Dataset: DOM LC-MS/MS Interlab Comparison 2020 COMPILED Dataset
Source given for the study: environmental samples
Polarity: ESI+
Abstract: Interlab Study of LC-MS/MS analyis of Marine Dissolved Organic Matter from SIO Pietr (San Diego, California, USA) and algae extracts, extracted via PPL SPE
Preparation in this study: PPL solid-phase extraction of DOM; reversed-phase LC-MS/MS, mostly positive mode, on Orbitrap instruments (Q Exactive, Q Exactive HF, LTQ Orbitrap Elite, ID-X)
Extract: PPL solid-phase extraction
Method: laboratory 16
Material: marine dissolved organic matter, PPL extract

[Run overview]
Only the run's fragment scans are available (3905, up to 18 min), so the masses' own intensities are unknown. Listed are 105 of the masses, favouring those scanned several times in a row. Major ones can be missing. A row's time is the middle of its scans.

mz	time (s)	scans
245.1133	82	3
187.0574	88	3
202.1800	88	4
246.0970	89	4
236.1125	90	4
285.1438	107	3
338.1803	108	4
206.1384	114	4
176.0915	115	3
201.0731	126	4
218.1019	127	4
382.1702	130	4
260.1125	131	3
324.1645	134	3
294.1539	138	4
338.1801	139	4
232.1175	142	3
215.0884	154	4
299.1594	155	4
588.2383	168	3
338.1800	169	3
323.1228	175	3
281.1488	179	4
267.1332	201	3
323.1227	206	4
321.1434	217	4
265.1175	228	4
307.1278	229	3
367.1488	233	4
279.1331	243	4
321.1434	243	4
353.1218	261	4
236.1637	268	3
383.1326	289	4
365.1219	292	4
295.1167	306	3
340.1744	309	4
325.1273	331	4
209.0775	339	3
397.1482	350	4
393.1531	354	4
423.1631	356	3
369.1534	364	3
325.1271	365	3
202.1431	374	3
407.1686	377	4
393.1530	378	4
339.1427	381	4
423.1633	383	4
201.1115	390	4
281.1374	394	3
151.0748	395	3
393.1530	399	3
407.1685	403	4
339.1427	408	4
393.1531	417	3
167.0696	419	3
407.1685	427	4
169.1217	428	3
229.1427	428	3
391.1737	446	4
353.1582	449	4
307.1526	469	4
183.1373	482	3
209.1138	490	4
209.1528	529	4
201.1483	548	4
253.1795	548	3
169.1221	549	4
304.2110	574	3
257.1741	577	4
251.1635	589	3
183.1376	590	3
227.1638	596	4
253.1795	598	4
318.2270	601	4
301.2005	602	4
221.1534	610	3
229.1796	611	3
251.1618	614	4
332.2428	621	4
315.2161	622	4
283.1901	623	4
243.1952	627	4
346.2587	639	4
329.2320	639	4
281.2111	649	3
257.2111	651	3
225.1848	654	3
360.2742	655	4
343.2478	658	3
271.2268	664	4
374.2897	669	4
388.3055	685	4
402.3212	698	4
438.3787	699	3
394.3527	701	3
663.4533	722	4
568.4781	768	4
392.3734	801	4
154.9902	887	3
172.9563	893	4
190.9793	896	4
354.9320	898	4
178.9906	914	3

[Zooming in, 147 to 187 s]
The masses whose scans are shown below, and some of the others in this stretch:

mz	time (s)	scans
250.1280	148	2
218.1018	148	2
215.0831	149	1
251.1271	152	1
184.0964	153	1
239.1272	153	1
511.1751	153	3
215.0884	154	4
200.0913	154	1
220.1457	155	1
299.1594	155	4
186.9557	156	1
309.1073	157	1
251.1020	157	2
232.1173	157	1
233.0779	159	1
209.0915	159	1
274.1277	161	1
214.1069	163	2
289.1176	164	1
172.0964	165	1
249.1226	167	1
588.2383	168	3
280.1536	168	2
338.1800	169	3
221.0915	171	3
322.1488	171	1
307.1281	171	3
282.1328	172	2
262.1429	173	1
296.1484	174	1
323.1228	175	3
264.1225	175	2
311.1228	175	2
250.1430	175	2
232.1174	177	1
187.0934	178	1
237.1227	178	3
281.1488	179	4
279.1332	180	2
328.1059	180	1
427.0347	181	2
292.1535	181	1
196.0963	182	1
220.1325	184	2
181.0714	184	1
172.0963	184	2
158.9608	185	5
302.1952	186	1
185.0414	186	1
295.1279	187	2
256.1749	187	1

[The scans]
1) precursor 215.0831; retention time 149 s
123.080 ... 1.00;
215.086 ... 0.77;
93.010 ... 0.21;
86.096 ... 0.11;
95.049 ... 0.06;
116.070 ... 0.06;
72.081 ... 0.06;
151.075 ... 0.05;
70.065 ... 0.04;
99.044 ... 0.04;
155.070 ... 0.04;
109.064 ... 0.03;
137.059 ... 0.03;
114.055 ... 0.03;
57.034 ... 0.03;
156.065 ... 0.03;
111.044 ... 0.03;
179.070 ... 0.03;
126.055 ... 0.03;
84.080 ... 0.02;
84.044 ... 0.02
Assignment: Fragments with one fitting formula: 116.070 C5H10NO2+, 86.096 C5H12N+, 72.081 C4H10N+.

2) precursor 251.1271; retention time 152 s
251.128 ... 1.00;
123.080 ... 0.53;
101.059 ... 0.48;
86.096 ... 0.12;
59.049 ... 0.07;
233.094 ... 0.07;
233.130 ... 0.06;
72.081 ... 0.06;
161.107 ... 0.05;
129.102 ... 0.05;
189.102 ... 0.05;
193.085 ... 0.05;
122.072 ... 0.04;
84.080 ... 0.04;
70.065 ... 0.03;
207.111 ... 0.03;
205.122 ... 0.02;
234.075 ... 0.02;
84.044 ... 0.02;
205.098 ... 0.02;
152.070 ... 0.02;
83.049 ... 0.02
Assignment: Fragments with one fitting formula: 161.107 C10H13N2+, 86.096 C5H12N+, 84.080 C5H10N+, 72.081 C4H10N+, 70.065 C4H8N+, 59.049 C3H7O+.

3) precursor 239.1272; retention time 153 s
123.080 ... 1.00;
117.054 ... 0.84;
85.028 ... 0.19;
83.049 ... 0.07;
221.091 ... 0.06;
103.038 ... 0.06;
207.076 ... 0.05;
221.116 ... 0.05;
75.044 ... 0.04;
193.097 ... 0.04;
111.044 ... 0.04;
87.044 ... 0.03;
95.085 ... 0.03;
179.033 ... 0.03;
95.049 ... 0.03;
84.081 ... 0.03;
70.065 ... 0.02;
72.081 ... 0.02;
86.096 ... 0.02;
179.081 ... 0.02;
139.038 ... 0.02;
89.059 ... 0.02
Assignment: C13H19O4+; most likely C13H18O4 as [M+H]+. No structure assigned. Confidence 0.84.
Peak assignments: 75.044 C3H7O2+ (C10H12O2 lost); 83.049 C5H7O+ (C8H12O3 lost); 85.028 C4H5O2+ (C9H14O2 lost); 103.038 C4H7O3+ (C9H12O lost); 117.054 C5H9O3+ (C8H10O lost); 123.080 C8H11O+ (C5H8O3 lost); 221.116 C13H17O3+ (H2O lost)

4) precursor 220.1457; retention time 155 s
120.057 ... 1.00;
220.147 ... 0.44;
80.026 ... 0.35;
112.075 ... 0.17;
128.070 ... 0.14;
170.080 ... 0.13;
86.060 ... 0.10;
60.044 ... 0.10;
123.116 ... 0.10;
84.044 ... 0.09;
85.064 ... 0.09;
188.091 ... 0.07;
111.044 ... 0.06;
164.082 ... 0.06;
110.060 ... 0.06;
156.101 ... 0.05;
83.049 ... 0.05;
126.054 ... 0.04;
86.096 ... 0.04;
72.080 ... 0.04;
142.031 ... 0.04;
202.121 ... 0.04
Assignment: C11H23ClNO+; most likely C11H22ClNO as [M+H]+. No structure assigned. Confidence 0.83.
Candidates for C11H22ClNO [M+H]+, with the chance of each: CC1(C)CC(O)CC(C)(C)N1CCCl (in silico) (0.21); not listed (0.79)
Peak assignments: 60.044 C2H6NO+ (C9H17Cl lost); 72.080 C4H10N+ (C7H13ClO lost); 80.026 C2H7ClN+ (C9H16O lost); 83.049 C5H7O+; 85.064 C5H9O+ (C6H14ClN lost); 86.060 C4H8NO+ (C7H15Cl lost); 86.096 C5H12N+ (C6H11ClO lost); 120.057 C5H11ClN+ (C6H12O lost); 123.116 C9H15+; 164.082 C7H15ClNO+ (C4H8 lost); 220.147 C11H23ClNO+ (precursor)

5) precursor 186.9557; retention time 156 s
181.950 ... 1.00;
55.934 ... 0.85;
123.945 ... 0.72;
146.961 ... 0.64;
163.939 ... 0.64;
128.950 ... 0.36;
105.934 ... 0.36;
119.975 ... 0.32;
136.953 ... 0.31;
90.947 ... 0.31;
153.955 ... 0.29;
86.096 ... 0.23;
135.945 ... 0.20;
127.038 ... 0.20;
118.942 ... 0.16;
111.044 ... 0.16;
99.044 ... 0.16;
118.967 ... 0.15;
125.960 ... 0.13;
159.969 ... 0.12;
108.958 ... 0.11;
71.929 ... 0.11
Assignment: Reads as inorganic or metal-containing ion. Confidence 0.80.

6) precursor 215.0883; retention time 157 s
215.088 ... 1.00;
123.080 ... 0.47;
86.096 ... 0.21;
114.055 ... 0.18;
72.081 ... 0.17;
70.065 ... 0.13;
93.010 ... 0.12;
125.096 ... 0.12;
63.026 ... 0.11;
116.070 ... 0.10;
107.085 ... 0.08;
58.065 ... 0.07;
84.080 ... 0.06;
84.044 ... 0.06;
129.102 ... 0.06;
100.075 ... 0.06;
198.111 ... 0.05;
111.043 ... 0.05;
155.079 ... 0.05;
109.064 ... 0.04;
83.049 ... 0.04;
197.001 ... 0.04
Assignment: Fragments with one fitting formula: 84.080 C5H10N+, 84.044 C4H6NO+, 72.081 C4H10N+, 70.065 C4H8N+.

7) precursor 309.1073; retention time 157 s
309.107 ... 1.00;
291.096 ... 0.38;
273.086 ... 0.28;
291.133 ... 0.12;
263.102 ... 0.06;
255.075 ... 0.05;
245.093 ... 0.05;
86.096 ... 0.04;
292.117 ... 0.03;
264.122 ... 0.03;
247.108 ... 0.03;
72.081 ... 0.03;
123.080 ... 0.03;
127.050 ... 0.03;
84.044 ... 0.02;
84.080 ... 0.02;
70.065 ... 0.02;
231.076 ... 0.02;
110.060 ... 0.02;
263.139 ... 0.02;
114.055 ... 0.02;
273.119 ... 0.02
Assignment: C14H17N2O6+; most likely C14H16N2O6 as [M+H]+. No structure assigned. Confidence 0.84.
Peak assignments: 70.065 C4H8N+; 72.081 C4H10N+; 84.044 C4H6NO+; 84.080 C5H10N+; 86.096 C5H12N+; 110.060 C6H8NO+ (C8H9NO5 lost); 114.055 C5H8NO2+ (C9H9NO4 lost); 123.080 C8H11O+ (C6H6N2O5 lost); 127.050 C5H7N2O2+ (C9H10O4 lost); 231.076 C12H11N2O3+ (C2H6O3 lost); 245.093 C13H13N2O3+ (CH2O2 + H2O lost); 247.108 C13H15N2O3+ (CH2O3 lost); 255.075 C14H11N2O3+ (3 H2O lost); 263.102 C13H15N2O4+ (CH2O2 lost); 273.086 C14H13N2O4+ (2 H2O lost); 291.096 C14H15N2O5+ (H2O lost); 309.107 C14H17N2O6+ (precursor)

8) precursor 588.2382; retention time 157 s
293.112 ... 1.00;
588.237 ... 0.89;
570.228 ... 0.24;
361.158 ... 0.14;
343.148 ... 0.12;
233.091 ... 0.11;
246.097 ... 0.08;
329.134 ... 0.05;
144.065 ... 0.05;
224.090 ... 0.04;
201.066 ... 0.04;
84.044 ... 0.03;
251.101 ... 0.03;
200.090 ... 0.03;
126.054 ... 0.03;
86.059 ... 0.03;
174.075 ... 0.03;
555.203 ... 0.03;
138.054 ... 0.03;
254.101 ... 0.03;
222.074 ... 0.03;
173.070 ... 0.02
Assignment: Formula candidates: C25H38N3O13+, score 0.21. Mass differences fit H2O to 570.228.

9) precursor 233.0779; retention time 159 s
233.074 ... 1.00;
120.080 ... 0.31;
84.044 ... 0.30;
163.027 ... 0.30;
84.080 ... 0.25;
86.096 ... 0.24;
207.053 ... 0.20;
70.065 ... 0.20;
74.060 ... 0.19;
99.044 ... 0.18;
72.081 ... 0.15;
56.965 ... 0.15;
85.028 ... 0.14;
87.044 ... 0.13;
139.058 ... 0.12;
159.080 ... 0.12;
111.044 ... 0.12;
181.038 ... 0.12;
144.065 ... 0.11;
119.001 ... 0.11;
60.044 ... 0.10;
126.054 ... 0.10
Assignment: Formula candidates: C8H13N2O6+, score 0.33. Fragments with one fitting formula: 144.065 C6H10NO3+, 87.044 C4H7O2+, 86.096 C5H12N+, 85.028 C4H5O2+, 84.080 C5H10N+, 84.044 C4H6NO+, 74.060 C3H8NO+, 72.081 C4H10N+, 70.065 C4H8N+, 60.044 C2H6NO+.

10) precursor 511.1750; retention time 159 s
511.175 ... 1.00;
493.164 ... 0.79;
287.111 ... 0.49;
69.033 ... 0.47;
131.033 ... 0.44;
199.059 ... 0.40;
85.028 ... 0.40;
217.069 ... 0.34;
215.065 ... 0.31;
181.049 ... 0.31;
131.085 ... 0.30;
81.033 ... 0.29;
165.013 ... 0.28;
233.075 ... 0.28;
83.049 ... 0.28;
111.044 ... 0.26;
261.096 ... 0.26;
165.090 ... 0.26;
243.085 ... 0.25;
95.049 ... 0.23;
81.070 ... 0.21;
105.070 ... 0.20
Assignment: Formula candidates: C19H31N2O14+, score 0.58. Assuming C19H31N2O14+: assigned product ions: 493.164 C19H29N2O13+, 287.111 C13H19O7+, 261.096 C11H17O7+, 243.085 C11H15O6+, 233.075 C8H13N2O6+, 217.069 C9H13O6+, 215.065 C8H11N2O5+, 199.059 C9H11O5+, 181.049 C9H9O4+, 165.090 C10H13O2+, 165.013 C3H5N2O6+, 131.085 C10H11+, 131.033 C5H7O4+, 111.044 C6H7O2+, 105.070 C8H9+, 95.049 C6H7O+, 85.028 C4H5O2+, 83.049 C5H7O+, 81.070 C6H9+, 81.033 C5H5O+, 69.033 C4H5O+. Mass differences fit H2O to 493.164.

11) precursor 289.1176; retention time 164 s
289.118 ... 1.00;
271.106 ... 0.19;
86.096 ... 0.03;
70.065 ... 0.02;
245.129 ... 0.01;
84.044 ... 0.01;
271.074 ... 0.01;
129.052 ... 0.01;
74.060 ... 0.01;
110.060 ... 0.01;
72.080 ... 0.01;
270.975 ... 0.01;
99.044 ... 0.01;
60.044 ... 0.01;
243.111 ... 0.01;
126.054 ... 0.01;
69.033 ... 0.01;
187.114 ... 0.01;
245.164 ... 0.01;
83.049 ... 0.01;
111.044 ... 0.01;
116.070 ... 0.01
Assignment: Ion formula probably C15H17N2O4+. Confidence 0.86.
Peak assignments: 60.044 C2H6NO+; 69.033 C4H5O+; 70.065 C4H8N+; 72.080 C4H10N+; 74.060 C3H8NO+; 83.049 C5H7O+; 84.044 C4H6NO+; 86.096 C5H12N+; 99.044 C5H7O2+ (C10H10N2O2 lost); 110.060 C6H8NO+ (C9H9NO3 lost); 111.044 C6H7O2+ (C9H10N2O2 lost); 116.070 C5H10NO2+ (C10H7NO2 lost); 126.054 C6H8NO2+ (C9H9NO2 lost); 243.111 C14H15N2O2+ (CH2O2 lost); 245.129 C14H17N2O2+ (CO2 lost); 271.106 C15H15N2O3+ (H2O lost); 289.118 C15H17N2O4+ (precursor)

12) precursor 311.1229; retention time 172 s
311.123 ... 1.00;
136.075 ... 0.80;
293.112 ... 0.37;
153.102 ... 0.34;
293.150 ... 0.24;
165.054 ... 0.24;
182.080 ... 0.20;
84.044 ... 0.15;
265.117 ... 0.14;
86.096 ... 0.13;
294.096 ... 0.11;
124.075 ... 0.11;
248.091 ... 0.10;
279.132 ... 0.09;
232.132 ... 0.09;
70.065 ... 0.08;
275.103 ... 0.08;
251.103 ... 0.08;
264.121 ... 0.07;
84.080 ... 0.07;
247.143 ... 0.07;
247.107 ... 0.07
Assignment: C14H19N2O6+; most likely C14H18N2O6 as [M+H]+. No structure assigned. Confidence 0.70.
Peak assignments: 70.065 C4H8N+; 84.044 C4H6NO+; 84.080 C5H10N+; 86.096 C5H12N+; 124.075 C7H10NO+ (C7H9NO5 lost); 136.075 C8H10NO+ (C6H9NO5 lost); 153.102 C8H13N2O+ (C6H6O5 lost); 165.054 C9H9O3+ (C5H10N2O3 lost); 182.080 C9H12NO3+ (C5H7NO3 lost); 247.107 C13H15N2O3+ (CH2O2 + H2O lost); 248.091 C13H14NO4+ (CH5NO2 lost); 251.103 C12H15N2O4+ (C2H4O2 lost); 265.117 C13H17N2O4+ (CH2O2 lost); 275.103 C14H15N2O4+ (2 H2O lost); 293.112 C14H17N2O5+ (H2O lost); 294.096 C14H16NO6+ (NH3 lost); 311.123 C14H19N2O6+ (precursor)

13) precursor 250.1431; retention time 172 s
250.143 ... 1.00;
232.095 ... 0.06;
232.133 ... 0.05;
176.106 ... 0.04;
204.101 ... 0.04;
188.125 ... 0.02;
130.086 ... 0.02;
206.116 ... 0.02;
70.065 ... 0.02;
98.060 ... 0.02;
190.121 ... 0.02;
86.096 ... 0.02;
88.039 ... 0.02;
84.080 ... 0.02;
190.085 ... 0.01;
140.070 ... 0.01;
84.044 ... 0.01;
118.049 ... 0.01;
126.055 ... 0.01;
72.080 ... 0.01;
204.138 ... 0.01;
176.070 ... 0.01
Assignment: Ion formula probably C14H20NO3+. Confidence 0.90.
Peak assignments: 70.065 C4H8N+ (C10H12O3 lost); 72.080 C4H10N+ (C10H10O3 lost); 84.044 C4H6NO+ (C10H14O2 lost); 84.080 C5H10N+ (C9H10O3 lost); 86.096 C5H12N+ (C9H8O3 lost); 88.039 C3H6NO2+ (C11H14O lost); 98.060 C5H8NO+ (C9H12O2 lost); 118.049 C4H8NO3+ (C10H12 lost); 126.055 C6H8NO2+ (C8H12O lost); 130.086 C6H12NO2+ (C8H8O lost); 140.070 C7H10NO2+ (C7H10O lost); 176.070 C10H10NO2+ (C4H10O lost); 176.106 C11H14NO+ (C3H6O2 lost); 190.085 C11H12NO2+ (C3H8O lost); 190.121 C12H16NO+ (C2H4O2 lost); 204.101 C12H14NO2+ (C2H6O lost); 204.138 C13H18NO+ (CH2O2 lost); 232.133 C14H18NO2+ (H2O lost); 250.143 C14H20NO3+ (precursor)

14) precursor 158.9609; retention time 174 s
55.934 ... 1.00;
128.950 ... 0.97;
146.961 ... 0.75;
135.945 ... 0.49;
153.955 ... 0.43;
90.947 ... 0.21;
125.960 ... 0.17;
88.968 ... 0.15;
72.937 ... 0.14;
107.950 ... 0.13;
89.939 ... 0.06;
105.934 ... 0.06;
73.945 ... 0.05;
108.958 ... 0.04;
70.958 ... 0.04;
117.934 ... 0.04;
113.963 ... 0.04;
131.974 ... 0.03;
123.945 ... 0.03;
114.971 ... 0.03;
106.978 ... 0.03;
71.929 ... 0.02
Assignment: Reads as inorganic or metal-containing ion. Confidence 0.80.

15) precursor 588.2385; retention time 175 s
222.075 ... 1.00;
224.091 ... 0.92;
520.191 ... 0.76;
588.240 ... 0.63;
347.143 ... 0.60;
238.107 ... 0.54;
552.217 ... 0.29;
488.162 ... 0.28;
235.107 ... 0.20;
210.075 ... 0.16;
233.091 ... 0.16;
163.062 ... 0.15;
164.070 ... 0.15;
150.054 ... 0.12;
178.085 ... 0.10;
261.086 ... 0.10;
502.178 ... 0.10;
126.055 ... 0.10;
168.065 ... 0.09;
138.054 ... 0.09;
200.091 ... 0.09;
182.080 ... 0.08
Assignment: Mass differences fit 2 H2O to 552.217.

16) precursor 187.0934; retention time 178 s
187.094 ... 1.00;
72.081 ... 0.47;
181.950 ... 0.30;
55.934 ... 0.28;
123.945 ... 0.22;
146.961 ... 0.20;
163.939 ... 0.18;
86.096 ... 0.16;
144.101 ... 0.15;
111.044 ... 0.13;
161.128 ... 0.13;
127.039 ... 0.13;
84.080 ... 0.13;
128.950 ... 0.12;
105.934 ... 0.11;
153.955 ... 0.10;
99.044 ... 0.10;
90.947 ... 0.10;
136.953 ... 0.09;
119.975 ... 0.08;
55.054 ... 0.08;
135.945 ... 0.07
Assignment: Fragments with one fitting formula: 84.080 C5H10N+.

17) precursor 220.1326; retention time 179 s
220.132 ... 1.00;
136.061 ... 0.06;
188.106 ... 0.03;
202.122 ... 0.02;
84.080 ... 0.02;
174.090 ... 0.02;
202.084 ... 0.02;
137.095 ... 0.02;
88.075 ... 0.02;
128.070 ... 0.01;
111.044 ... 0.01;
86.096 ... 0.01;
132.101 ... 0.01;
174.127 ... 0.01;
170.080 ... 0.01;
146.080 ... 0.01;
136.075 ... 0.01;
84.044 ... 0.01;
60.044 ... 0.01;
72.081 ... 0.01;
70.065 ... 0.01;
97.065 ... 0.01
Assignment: Composition C13H18NO2+; not identified further. A better scan would help confirm this. Confidence 0.95.
Peak assignments: 60.044 C2H6NO+ (C11H12O lost); 70.065 C4H8N+ (C9H10O2 lost); 72.081 C4H10N+ (C9H8O2 lost); 84.044 C4H6NO+ (C9H12O lost); 84.080 C5H10N+ (C8H8O2 lost); 86.096 C5H12N+ (C8H6O2 lost); 88.075 C4H10NO+ (C9H8O lost); 97.065 C6H9O+ (C7H9NO lost); 111.044 C6H7O2+ (C7H11N lost); 128.070 C6H10NO2+ (C7H8 lost); 132.101 C6H14NO2+ (C7H4 lost); 136.075 C8H10NO+ (C5H8O lost); 137.095 C9H13O+ (C4H5NO lost); 174.090 C11H12NO+ (C2H6O lost); 174.127 C12H16N+ (CH2O2 lost); 188.106 C12H14NO+ (CH4O lost); 202.122 C13H16NO+ (H2O lost); 220.132 C13H18NO2+ (precursor)

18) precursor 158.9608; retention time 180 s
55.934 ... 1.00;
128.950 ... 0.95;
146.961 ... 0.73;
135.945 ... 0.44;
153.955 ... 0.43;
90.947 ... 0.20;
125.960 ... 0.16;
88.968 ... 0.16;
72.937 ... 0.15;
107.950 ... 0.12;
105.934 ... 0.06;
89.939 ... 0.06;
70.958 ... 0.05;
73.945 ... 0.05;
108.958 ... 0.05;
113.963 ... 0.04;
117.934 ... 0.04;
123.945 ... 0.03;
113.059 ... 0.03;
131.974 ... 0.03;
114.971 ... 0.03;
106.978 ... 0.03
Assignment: Reads as inorganic or metal-containing ion. Confidence 0.80.

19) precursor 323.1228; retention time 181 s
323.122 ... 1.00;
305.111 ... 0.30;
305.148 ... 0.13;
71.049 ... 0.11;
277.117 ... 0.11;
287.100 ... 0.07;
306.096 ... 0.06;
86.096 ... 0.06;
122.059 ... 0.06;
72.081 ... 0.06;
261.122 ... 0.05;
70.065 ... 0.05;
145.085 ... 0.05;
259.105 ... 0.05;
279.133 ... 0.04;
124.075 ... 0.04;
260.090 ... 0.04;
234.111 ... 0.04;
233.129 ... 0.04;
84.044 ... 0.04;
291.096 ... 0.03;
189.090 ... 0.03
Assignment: C15H19N2O6+; most likely C15H18N2O6 as [M+H]+. No structure assigned. Confidence 0.84.
Peak assignments: 70.065 C4H8N+; 71.049 C4H7O+; 72.081 C4H10N+; 84.044 C4H6NO+; 86.096 C5H12N+; 122.059 C7H8NO+; 124.075 C7H10NO+ (C8H9NO5 lost); 145.085 C7H13O3+ (C8H6N2O3 lost); 189.090 C12H13O2+ (C3H6N2O4 lost); 233.129 C13H17N2O2+ (C2H2O4 lost); 234.111 C13H16NO3+ (C2H3NO3 lost); 259.105 C11H17NO6+•; 260.090 C14H14NO4+ (CH5NO2 lost); 261.122 C14H17N2O3+ (CH2O3 lost); 277.117 C14H17N2O4+ (CH2O2 lost); 279.133 C14H19N2O4+ (CO2 lost); 287.100 C15H15N2O4+ (2 H2O lost); 291.096 C14H15N2O5+ (CH4O lost); 305.111 C15H17N2O5+ (H2O lost); 306.096 C15H16NO6+ (NH3 lost); 323.122 C15H19N2O6+ (precursor)

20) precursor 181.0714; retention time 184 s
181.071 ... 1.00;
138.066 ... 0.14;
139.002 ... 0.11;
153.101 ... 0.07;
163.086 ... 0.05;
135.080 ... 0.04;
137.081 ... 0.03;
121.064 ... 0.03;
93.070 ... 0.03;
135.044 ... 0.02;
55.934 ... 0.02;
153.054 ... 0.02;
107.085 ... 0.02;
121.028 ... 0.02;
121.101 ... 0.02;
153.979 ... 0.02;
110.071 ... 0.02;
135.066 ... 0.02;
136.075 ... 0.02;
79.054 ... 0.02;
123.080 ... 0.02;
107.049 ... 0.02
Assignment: [M+H]+ of C7H8N4O2; best candidate, uncertain: Theobromine, Cn1cnc2c1c(=O)[nH]c(=O)n2C.

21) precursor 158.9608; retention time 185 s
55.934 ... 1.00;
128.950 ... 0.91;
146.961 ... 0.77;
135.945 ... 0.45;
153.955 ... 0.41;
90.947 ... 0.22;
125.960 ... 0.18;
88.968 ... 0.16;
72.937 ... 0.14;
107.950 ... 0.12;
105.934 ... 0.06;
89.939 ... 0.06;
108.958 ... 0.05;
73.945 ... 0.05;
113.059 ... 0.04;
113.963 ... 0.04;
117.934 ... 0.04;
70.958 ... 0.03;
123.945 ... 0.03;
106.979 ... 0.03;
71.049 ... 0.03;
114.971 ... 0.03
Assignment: Reads as inorganic or metal-containing ion. Confidence 0.80.

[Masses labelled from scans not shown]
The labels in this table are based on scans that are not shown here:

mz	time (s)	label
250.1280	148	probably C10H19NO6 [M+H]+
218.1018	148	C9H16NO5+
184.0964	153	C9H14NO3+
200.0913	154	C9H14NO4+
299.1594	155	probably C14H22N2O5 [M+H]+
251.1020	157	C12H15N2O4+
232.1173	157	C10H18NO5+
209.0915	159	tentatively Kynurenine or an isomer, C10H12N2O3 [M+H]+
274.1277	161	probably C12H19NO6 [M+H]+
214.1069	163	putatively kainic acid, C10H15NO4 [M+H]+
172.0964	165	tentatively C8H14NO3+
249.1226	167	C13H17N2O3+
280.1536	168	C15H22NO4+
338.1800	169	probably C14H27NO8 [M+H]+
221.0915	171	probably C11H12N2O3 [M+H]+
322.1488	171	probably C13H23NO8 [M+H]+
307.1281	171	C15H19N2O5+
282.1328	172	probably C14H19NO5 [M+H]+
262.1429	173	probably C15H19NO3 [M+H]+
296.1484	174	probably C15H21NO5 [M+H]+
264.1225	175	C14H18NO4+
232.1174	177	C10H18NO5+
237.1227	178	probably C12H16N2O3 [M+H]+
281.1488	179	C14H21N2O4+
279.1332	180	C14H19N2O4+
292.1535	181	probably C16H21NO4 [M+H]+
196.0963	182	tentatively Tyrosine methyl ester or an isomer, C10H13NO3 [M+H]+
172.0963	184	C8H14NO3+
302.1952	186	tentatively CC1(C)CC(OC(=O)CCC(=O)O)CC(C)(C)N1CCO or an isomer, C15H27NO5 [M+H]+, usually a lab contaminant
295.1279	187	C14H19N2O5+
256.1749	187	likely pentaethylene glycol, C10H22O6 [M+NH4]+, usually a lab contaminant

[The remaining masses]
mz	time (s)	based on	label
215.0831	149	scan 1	unlabelled
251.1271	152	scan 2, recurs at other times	unlabelled (perhaps background, or a peak's tail)
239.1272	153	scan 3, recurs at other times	probably C13H18O4 [M+H]+ (perhaps background, or a peak's tail)
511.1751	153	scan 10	unlabelled
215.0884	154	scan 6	unlabelled
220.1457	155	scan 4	probably C11H22ClNO [M+H]+
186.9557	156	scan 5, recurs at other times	probably an inorganic or metal-containing ion (perhaps background, or a peak's tail)
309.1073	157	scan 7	probably C14H16N2O6 [M+H]+
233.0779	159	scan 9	unlabelled
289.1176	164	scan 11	tentatively C15H17N2O4+
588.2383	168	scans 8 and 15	unlabelled
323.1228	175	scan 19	probably C15H18N2O6 [M+H]+
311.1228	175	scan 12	probably C14H18N2O6 [M+H]+
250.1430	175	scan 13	tentatively C14H20NO3+
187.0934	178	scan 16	unlabelled
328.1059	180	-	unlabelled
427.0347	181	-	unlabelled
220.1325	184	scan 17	probably C13H18NO2+
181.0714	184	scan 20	tentatively Theobromine, C7H8N4O2 [M+H]+
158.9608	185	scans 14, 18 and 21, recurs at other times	probably an inorganic or metal-containing ion (perhaps background, or a peak's tail)
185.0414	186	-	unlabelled